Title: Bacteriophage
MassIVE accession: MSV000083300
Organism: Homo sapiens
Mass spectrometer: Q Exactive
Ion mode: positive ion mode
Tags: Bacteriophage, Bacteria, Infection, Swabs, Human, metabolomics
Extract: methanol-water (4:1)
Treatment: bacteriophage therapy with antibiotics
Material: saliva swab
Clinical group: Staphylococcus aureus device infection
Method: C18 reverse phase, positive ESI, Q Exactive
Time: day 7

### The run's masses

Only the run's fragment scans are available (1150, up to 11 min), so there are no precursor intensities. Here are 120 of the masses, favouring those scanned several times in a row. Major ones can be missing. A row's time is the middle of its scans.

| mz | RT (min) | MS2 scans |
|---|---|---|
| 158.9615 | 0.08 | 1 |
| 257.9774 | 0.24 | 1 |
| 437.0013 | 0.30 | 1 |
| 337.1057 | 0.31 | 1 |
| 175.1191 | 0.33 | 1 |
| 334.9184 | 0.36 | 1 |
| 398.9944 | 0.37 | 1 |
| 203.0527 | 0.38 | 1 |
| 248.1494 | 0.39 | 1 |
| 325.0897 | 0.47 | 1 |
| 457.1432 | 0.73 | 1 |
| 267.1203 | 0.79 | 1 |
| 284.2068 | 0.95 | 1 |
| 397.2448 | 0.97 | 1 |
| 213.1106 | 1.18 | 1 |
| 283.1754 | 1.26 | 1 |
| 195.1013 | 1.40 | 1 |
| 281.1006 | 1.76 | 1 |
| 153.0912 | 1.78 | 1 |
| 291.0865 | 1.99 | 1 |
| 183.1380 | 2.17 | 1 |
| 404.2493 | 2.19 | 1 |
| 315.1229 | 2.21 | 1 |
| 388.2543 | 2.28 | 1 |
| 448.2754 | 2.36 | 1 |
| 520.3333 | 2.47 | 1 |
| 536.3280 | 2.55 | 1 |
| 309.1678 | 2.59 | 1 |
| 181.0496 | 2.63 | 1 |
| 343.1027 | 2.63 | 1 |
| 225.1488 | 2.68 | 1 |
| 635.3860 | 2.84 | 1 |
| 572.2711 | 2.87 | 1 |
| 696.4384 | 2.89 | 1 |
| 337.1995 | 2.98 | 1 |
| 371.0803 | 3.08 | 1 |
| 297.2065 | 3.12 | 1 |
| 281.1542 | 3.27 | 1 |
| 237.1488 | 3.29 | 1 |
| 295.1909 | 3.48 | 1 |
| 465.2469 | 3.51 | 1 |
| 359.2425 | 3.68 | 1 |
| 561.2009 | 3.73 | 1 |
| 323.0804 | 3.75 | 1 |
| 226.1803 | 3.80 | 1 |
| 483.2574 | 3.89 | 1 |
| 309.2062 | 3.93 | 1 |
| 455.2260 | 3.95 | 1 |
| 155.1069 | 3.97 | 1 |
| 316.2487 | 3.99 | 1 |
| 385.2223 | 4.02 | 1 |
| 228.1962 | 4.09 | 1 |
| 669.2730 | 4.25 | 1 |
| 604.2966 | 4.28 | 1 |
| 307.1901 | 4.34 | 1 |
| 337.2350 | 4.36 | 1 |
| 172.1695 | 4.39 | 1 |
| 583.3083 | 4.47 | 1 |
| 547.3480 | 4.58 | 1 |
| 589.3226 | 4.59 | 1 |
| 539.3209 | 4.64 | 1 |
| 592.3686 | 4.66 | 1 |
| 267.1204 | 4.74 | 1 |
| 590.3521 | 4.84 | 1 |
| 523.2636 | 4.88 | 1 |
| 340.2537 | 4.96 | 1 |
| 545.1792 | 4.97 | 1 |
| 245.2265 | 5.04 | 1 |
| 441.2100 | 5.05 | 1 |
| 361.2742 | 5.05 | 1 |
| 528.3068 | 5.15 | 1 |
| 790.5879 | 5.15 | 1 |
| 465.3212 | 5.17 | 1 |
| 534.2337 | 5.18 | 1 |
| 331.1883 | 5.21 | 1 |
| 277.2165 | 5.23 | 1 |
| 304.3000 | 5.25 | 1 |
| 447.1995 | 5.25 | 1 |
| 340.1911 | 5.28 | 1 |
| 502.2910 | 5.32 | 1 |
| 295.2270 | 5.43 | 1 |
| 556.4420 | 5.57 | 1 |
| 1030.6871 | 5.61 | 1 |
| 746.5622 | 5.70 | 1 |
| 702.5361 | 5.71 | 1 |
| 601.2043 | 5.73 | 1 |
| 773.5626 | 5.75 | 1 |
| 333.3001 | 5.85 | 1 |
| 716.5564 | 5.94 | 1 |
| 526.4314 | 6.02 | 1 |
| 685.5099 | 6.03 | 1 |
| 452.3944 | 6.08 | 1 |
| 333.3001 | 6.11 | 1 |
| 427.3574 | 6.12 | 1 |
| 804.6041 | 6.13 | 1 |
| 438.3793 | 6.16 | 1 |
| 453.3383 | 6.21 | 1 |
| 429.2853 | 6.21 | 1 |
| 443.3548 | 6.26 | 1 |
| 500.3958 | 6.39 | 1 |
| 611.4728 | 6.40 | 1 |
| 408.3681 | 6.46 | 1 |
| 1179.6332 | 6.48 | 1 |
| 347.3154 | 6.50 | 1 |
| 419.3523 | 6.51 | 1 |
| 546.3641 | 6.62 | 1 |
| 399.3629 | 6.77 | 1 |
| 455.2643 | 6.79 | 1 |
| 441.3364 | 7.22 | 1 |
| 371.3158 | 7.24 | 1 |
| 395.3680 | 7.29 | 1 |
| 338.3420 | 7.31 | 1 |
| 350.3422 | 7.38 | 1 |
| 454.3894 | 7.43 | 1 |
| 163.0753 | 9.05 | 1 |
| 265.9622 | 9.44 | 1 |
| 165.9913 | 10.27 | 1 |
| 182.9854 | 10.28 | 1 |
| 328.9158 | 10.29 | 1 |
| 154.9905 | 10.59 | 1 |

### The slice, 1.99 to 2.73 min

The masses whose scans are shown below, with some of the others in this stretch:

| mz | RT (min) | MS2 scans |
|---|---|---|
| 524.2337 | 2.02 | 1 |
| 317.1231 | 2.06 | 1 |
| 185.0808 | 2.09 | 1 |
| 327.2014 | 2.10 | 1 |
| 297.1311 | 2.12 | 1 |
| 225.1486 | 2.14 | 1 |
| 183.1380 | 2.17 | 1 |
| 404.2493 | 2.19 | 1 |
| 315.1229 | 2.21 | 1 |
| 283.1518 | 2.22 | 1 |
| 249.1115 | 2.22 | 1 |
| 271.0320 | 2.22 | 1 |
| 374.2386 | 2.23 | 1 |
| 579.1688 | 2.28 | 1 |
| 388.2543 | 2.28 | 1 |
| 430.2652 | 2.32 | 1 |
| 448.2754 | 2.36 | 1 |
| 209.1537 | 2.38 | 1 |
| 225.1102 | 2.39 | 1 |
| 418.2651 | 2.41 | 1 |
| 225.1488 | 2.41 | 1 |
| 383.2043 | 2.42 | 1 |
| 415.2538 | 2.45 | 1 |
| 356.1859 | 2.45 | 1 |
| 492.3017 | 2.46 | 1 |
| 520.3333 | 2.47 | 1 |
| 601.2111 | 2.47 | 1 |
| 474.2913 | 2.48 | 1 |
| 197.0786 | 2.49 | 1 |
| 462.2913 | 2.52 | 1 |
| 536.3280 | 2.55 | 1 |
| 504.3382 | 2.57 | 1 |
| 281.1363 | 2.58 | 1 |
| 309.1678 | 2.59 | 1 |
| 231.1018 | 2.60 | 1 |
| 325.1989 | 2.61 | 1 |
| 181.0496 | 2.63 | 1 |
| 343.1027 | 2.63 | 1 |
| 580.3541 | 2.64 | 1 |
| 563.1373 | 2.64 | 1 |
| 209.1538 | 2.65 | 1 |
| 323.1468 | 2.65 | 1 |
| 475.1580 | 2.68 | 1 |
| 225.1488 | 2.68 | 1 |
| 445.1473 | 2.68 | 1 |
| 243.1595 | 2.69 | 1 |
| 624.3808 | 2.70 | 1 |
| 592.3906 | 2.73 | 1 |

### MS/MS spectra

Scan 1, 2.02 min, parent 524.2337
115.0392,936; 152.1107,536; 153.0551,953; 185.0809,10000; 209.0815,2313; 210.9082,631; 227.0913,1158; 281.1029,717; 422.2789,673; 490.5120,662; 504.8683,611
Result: Ion C22H38NO13+, likely [M+NH4]+ of C22H34O13; structure open. Confidence 0.96.
Peak formulas, by exact mass: 115.0392 C5H7O3+ | 153.0551 C8H9O3+ | 185.0809 C9H13O4+ | 209.0815 C11H13O4+ | 227.0913 C11H15O5+ | 281.1029 C14H17O6+

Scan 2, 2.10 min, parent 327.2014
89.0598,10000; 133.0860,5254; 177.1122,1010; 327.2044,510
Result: Composition C14H31O8+; not identified further. Confidence 1.00. Likely class: Organooxygen compounds.
Peak formulas, by exact mass: 89.0598 C4H9O2+ | 133.0860 C6H13O3+ | 177.1122 C8H17O4+ | 327.2044 C14H31O8+ (precursor)

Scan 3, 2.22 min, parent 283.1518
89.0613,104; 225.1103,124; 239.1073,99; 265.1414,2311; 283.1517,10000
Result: Composition C13H24NaO5+; not identified further. Confidence 0.94.
Peak formulas, by exact mass: 225.1103 C10H18NaO4+ (C3H6O lost) | 265.1414 C13H22NaO4+ (H2O lost) | 283.1517 C13H24NaO5+ (precursor)

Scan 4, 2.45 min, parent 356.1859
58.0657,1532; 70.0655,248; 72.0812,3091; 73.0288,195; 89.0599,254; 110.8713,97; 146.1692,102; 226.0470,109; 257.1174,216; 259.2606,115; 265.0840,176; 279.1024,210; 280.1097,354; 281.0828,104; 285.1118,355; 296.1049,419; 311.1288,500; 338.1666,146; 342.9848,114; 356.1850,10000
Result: Composition C21H26NO4+; not identified further. Confidence 0.99.
Peak formulas, by exact mass: 58.0657 C3H8N+ | 70.0655 C4H8N+ | 72.0812 C4H10N+ | 73.0288 C3H5O2+ | 257.1174 C16H17O3+ (C5H9NO lost) | 279.1024 C18H15O3+ | 280.1097 C18H16O3+• | 285.1118 C17H17O4+ (C4H9N lost) | 296.1049 C18H16O4+• | 311.1288 C19H19O4+ (C2H7N lost) | 356.1850 C21H26NO4+ (precursor)

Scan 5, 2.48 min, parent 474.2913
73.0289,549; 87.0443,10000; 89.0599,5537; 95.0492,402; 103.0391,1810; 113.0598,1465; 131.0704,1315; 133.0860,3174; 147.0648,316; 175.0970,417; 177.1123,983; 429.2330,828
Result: Ion C20H44NO11+, likely [M+NH4]+ of C20H40O11; structure open. Confidence 0.87.
Ranked candidates for C20H40O11 [M+NH4]+: O=C(O)CCCOCCOCCOCCOCCOCCOCCOCCOCCO (in silico), p=7% | COC(=O)CCOCCOCCOCCOCCOCCOCCOCCOCCO, p=6% | none of these, p=87%
Peak formulas, by exact mass: 73.0289 C3H5O2+ | 87.0443 C4H7O2+ | 89.0599 C4H9O2+ | 95.0492 C6H7O+ | 103.0391 C4H7O3+ | 113.0598 C6H9O2+ | 131.0704 C6H11O3+ | 133.0860 C6H13O3+ | 175.0970 C8H15O4+ | 177.1123 C8H17O4+ | 429.2330 C18H37O11+ (C2H7N lost)

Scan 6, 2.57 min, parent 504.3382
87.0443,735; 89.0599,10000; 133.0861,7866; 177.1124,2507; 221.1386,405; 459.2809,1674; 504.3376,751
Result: [M+NH4]+ of C22H46O11; best candidate, uncertain: CCOCCOCCOCCOCCOCCOCCOCCOCCOCCOCCO. Confidence 0.64. Likely class: Organooxygen compounds.
Ranked candidates for C22H46O11 [M+NH4]+: CCOCCOCCOCCOCCOCCOCCOCCOCCOCCOCCO, p=64% | OCCOCCOCCOCCOCCCCOCCOCCOCCOCCOCCO, p=3% | none of these, p=33%
Peak formulas, by exact mass: 87.0443 C4H7O2+ | 89.0599 C4H9O2+ | 133.0861 C6H13O3+ | 177.1124 C8H17O4+ | 221.1386 C10H21O5+ | 459.2809 C20H43O11+ (C2H7N lost) | 504.3376 C22H50NO11+ (precursor)

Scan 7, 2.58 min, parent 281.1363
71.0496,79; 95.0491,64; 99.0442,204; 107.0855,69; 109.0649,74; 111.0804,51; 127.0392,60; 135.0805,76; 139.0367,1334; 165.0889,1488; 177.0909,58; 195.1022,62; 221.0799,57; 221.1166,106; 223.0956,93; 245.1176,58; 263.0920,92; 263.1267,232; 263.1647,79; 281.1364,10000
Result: Ion C13H22NaO5+, likely [M+Na]+ of C13H22O5; structure open. Confidence 0.73.
Peak formulas, by exact mass: 71.0496 C4H7O+ | 95.0491 C6H7O+ | 99.0442 C5H7O2+ | 107.0855 C8H11+ | 109.0649 C7H9O+ | 127.0392 C6H7O3+ | 135.0805 C9H11O+ | 139.0367 C5H8NaO3+ | 165.0889 C8H14NaO2+ | 195.1022 C11H15O3+ | 221.1166 C13H17O3+ | 263.1267 C13H20NaO4+ (H2O lost) | 281.1364 C13H22NaO5+ (precursor)

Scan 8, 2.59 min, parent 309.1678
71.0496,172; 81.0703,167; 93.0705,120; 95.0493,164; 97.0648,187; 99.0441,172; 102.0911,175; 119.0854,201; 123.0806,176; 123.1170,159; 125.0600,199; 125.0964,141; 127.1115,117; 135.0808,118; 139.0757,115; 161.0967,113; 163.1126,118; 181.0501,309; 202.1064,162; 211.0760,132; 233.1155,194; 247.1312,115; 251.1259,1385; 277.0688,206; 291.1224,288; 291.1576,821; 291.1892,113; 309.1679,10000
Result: Ion C15H26NaO5+, likely [M+Na]+ of C15H26O5; structure open. Confidence 0.78.
Peak formulas, by exact mass: 71.0496 C4H7O+ | 81.0703 C6H9+ | 93.0705 C7H9+ | 95.0493 C6H7O+ | 97.0648 C6H9O+ | 99.0441 C5H7O2+ | 119.0854 C9H11+ | 123.0806 C8H11O+ | 123.1170 C9H15+ | 125.0600 C7H9O2+ | 125.0964 C8H13O+ | 127.1115 C8H15O+ | 135.0808 C9H11O+ | 139.0757 C8H11O2+ | 161.0967 C11H13O+ | 163.1126 C11H15O+ | 233.1155 C12H18NaO3+ (C3H8O2 lost) | 247.1312 C13H20NaO3+ (C2H6O2 lost) | 251.1259 C12H20NaO4+ (C3H6O lost) | 291.1576 C15H24NaO4+ (H2O lost) | 309.1679 C15H26NaO5+ (precursor)

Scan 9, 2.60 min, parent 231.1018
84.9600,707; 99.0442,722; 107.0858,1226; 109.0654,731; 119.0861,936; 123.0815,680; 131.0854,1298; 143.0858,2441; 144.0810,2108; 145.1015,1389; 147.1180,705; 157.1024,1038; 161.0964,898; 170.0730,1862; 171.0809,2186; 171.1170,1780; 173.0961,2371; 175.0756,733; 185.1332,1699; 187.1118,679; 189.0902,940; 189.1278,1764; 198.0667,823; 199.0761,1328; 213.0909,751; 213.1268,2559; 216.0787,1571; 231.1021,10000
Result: Ion C14H15O3+, likely [M+H]+ of C14H14O3; structure open. Confidence 0.77.
Ranked candidates for C14H14O3 [M+H]+: Aucuparin, COc1cc(-c2ccccc2)cc(OC)c1O, p=40% | none of these, p=60%
Peak formulas, by exact mass: 99.0442 C5H7O2+ | 107.0858 C8H11+ | 109.0654 C7H9O+ | 119.0861 C9H11+ | 123.0815 C8H11O+ | 131.0854 C10H11+ | 143.0858 C11H11+ (C3H4O3 lost) | 145.1015 C11H13+ (C3H2O3 lost) | 161.0964 C11H13O+ (C3H2O2 lost) | 170.0730 C12H10O+• | 171.0809 C12H11O+ (C2H4O2 lost) | 173.0961 C12H13O+ (C2H2O2 lost) | 175.0756 C11H11O2+ (C3H4O lost) | 187.1118 C13H15O+ (CO2 lost) | 199.0761 C13H11O2+ (CH4O lost) | 213.0909 C14H13O2+ (H2O lost) | 216.0787 C13H12O3+• | 231.1021 C14H15O3+ (precursor)

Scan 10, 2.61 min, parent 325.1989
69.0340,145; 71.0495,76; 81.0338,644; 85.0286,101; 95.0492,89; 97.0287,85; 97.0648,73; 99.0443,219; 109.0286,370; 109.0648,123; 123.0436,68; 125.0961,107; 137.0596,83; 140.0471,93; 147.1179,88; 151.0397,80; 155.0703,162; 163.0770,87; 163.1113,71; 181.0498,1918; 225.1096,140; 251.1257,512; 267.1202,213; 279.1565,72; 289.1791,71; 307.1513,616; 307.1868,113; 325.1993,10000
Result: Ion formula probably C16H30NaO5+. This scan alone may not settle the call.

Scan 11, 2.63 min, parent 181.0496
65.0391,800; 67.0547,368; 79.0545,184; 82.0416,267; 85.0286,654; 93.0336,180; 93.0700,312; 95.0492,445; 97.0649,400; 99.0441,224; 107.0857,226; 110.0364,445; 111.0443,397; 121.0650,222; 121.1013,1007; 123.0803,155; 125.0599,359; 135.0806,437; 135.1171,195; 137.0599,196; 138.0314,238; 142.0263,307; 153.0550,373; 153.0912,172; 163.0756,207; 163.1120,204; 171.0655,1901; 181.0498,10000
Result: Composition C9H9O4+; not identified further. Confidence 1.00.
Peak formulas, by exact mass: 65.0391 C5H5+ | 67.0547 C5H7+ | 79.0545 C6H7+ | 85.0286 C4H5O2+ (C5H4O2 lost) | 93.0336 C6H5O+ (C3H4O3 lost) | 93.0700 C7H9+ (C2O4 lost) | 95.0492 C6H7O+ (C3H2O3 lost) | 97.0649 C6H9O+ (C3O3 lost) | 99.0441 C5H7O2+ (C4H2O2 lost) | 110.0364 C6H6O2+• | 111.0443 C6H7O2+ (C3H2O2 lost) | 125.0599 C7H9O2+ (C2O2 lost) | 137.0599 C8H9O2+ (CO2 lost) | 138.0314 C7H6O3+• | 142.0263 C6H6O4+• | 153.0550 C8H9O3+ (CO lost) | 181.0498 C9H9O4+ (precursor)

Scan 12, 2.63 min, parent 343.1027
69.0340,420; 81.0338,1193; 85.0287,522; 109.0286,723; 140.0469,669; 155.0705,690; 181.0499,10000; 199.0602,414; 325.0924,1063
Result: Tentatively COc1cc(C(=O)OCC2OC(O)C(O)C(O)C2O)cc(OC)c1O or a related isomer (C15H20O10, [M+H-H2O]+). Confidence 0.59. Likely class: Tannins.
Peak formulas, by exact mass: 69.0340 C4H5O+ | 81.0338 C5H5O+ | 85.0287 C4H5O2+ | 109.0286 C6H5O2+ | 155.0705 C8H11O3+ | 181.0499 C9H9O4+ | 199.0602 C9H11O5+ | 325.0924 C15H17O8+ (H2O lost)

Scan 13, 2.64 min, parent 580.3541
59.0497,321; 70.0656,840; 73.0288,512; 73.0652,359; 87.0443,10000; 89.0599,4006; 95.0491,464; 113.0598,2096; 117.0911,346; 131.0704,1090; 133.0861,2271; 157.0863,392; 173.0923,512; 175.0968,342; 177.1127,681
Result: Ion formula probably C24H54NO14+. Confidence 0.66. Likely class: Organooxygen compounds.
Ranked candidates for C24H50O14 [M+NH4]+: OCCOCCOCCOCCOCCOCCOCCOCCOCCOCCOCCOCCOO, p=20% | OCCOCCOCCOCCOCCOCCOOCCOCCOCCOCCOCCOCCO, p=4% | none of these, p=76%
Peak formulas, by exact mass: 73.0288 C3H5O2+ | 87.0443 C4H7O2+ | 89.0599 C4H9O2+ | 95.0491 C6H7O+ | 113.0598 C6H9O2+ | 131.0704 C6H11O3+ | 133.0861 C6H13O3+ | 177.1127 C8H17O4+

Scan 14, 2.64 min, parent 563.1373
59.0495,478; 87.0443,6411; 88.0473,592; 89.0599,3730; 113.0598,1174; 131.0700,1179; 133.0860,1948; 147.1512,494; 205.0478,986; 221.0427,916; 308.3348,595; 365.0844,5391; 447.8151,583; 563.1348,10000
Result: Ion C24H28NaO14+, likely [M+Na]+ of C24H28O14; structure open. Confidence 0.95. Likely class: Tannins.
Ranked candidates for C24H28O14 [M+Na]+: COc1cc(C(=O)OCC2OC(Oc3c(OC)cc(C(=O)O)cc3OC)C(O)C(O)C2O)cc(OC)c1O, p=50% | COc1cc(C(=O)OCC2OC(OC(=O)c3cc(OC)c(O)c(OC)c3)C(O)C(O)C2O)cc(OC)c1O, p=11% | none of these, p=39%
Peak formulas, by exact mass: 59.0495 C3H7O+ | 87.0443 C4H7O2+ | 89.0599 C4H9O2+ | 113.0598 C6H9O2+ | 131.0700 C6H11O3+ | 133.0860 C6H13O3+ | 205.0478 C9H10NaO4+ | 221.0427 C9H10NaO5+ | 365.0844 C15H18NaO9+ | 563.1348 C24H28NaO14+ (precursor)

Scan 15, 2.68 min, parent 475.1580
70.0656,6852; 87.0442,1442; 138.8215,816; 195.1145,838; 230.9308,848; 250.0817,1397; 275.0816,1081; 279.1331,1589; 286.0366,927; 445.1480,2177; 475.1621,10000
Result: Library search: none. No confident formula. Losses from the precursor: CH2O to 445.1480. Low-mass fragments fit 87.0442 C4H7O2+, 70.0656 C4H8N+.

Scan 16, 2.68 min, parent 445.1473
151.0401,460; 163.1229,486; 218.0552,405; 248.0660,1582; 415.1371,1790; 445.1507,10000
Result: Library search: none. No confident formula. Losses from the precursor: CH2O to 415.1371. Low-mass fragments fit 163.1229 C10H15N2+.

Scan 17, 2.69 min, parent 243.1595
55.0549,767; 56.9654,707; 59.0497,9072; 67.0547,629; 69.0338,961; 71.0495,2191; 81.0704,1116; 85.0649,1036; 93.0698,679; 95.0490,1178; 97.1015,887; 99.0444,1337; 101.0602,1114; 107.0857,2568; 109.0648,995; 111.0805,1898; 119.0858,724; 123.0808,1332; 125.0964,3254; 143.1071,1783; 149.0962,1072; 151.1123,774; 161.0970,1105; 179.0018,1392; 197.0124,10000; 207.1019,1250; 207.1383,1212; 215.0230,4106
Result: Ion formula probably C13H23O4+. Confidence 0.78.
Peak formulas, by exact mass: 55.0549 C4H7+ | 59.0497 C3H7O+ | 67.0547 C5H7+ | 69.0338 C4H5O+ | 71.0495 C4H7O+ | 81.0704 C6H9+ | 85.0649 C5H9O+ | 93.0698 C7H9+ | 95.0490 C6H7O+ | 97.1015 C7H13+ | 99.0444 C5H7O2+ | 101.0602 C5H9O2+ | 107.0857 C8H11+ | 109.0648 C7H9O+ | 111.0805 C7H11O+ | 119.0858 C9H11+ | 123.0808 C8H11O+ | 125.0964 C8H13O+ | 143.1071 C8H15O2+ | 149.0962 C10H13O+ | 151.1123 C10H15O+ (C3H8O3 lost) | 161.0970 C11H13O+ | 207.1383 C13H19O2+ (2 H2O lost)

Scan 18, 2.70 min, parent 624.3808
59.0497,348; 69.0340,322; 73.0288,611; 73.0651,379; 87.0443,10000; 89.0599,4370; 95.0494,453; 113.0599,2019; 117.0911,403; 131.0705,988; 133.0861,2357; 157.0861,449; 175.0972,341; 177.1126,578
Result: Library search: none. No confident formula. Low-mass fragments fit 133.0861 C6H13O3+, 131.0705 C6H11O3+, 113.0599 C6H9O2+, 89.0599 C4H9O2+, 87.0443 C4H7O2+, 73.0288 C3H5O2+.

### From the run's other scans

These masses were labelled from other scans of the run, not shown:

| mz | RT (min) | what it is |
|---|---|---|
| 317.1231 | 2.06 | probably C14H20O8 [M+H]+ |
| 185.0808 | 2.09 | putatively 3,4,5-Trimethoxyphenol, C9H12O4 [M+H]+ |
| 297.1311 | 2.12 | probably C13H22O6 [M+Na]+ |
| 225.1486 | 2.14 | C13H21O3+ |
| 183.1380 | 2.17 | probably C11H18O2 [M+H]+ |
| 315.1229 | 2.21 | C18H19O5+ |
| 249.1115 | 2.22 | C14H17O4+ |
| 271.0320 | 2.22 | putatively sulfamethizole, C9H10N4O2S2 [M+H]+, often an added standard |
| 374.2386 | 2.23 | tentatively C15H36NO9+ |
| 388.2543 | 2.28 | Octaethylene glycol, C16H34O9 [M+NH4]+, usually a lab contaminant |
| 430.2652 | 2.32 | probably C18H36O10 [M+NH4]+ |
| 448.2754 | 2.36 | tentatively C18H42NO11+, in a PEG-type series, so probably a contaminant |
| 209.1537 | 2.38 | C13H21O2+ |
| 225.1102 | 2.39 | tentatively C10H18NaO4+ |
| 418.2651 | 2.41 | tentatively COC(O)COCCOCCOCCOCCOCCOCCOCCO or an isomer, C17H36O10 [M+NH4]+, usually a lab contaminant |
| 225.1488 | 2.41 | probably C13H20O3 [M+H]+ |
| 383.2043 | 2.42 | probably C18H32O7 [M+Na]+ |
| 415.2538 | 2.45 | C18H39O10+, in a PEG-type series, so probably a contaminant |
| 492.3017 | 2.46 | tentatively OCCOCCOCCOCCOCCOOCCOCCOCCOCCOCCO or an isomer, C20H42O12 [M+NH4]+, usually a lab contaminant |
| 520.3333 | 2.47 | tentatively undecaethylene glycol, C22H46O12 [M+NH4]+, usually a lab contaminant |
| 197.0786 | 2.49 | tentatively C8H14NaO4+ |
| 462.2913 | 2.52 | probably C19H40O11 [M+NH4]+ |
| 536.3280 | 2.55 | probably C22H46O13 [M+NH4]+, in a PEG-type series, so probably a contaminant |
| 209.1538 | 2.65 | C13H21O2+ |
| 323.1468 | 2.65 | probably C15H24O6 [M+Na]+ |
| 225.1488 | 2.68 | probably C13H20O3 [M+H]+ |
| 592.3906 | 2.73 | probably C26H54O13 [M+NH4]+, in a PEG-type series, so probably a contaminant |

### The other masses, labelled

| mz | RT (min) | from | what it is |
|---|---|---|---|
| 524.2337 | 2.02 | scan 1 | probably C22H34O13 [M+NH4]+ |
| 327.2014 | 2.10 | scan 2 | C14H31O8+, in a PEG-type series, so probably a contaminant |
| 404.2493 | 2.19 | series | probably a PEG-type polymer or detergent, in a series with steps of C2H4O |
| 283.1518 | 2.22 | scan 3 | C13H24NaO5+ |
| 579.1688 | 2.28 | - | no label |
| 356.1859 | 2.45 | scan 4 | C21H26NO4+ |
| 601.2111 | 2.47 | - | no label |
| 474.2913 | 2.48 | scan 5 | probably C20H40O11 [M+NH4]+ |
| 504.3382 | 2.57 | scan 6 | tentatively CCOCCOCCOCCOCCOCCOCCOCCOCCOCCOCCO, C22H46O11 [M+NH4]+, usually a lab contaminant |
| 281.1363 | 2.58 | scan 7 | probably C13H22O5 [M+Na]+ |
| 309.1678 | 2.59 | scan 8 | probably C15H26O5 [M+Na]+ |
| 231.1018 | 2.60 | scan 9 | probably C14H14O3 [M+H]+ |
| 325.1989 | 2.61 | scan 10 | tentatively C16H30NaO5+ |
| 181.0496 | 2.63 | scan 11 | C9H9O4+ |
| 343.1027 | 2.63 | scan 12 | tentatively COc1cc(C(=O)OCC2OC(O)C(O)C(O)C2O)cc(OC)c1O or an isomer, C15H20O10 [M+H-H2O]+ |
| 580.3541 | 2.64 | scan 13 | tentatively C24H54NO14+, in a PEG-type series, so probably a contaminant |
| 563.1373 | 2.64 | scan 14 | probably C24H28O14 [M+Na]+ |
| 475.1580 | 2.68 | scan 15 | no label |
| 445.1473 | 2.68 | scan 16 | no label |
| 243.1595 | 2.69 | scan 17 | tentatively C13H23O4+ |
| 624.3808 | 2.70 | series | probably a PEG-type polymer or detergent, in a series with steps of C2H4O |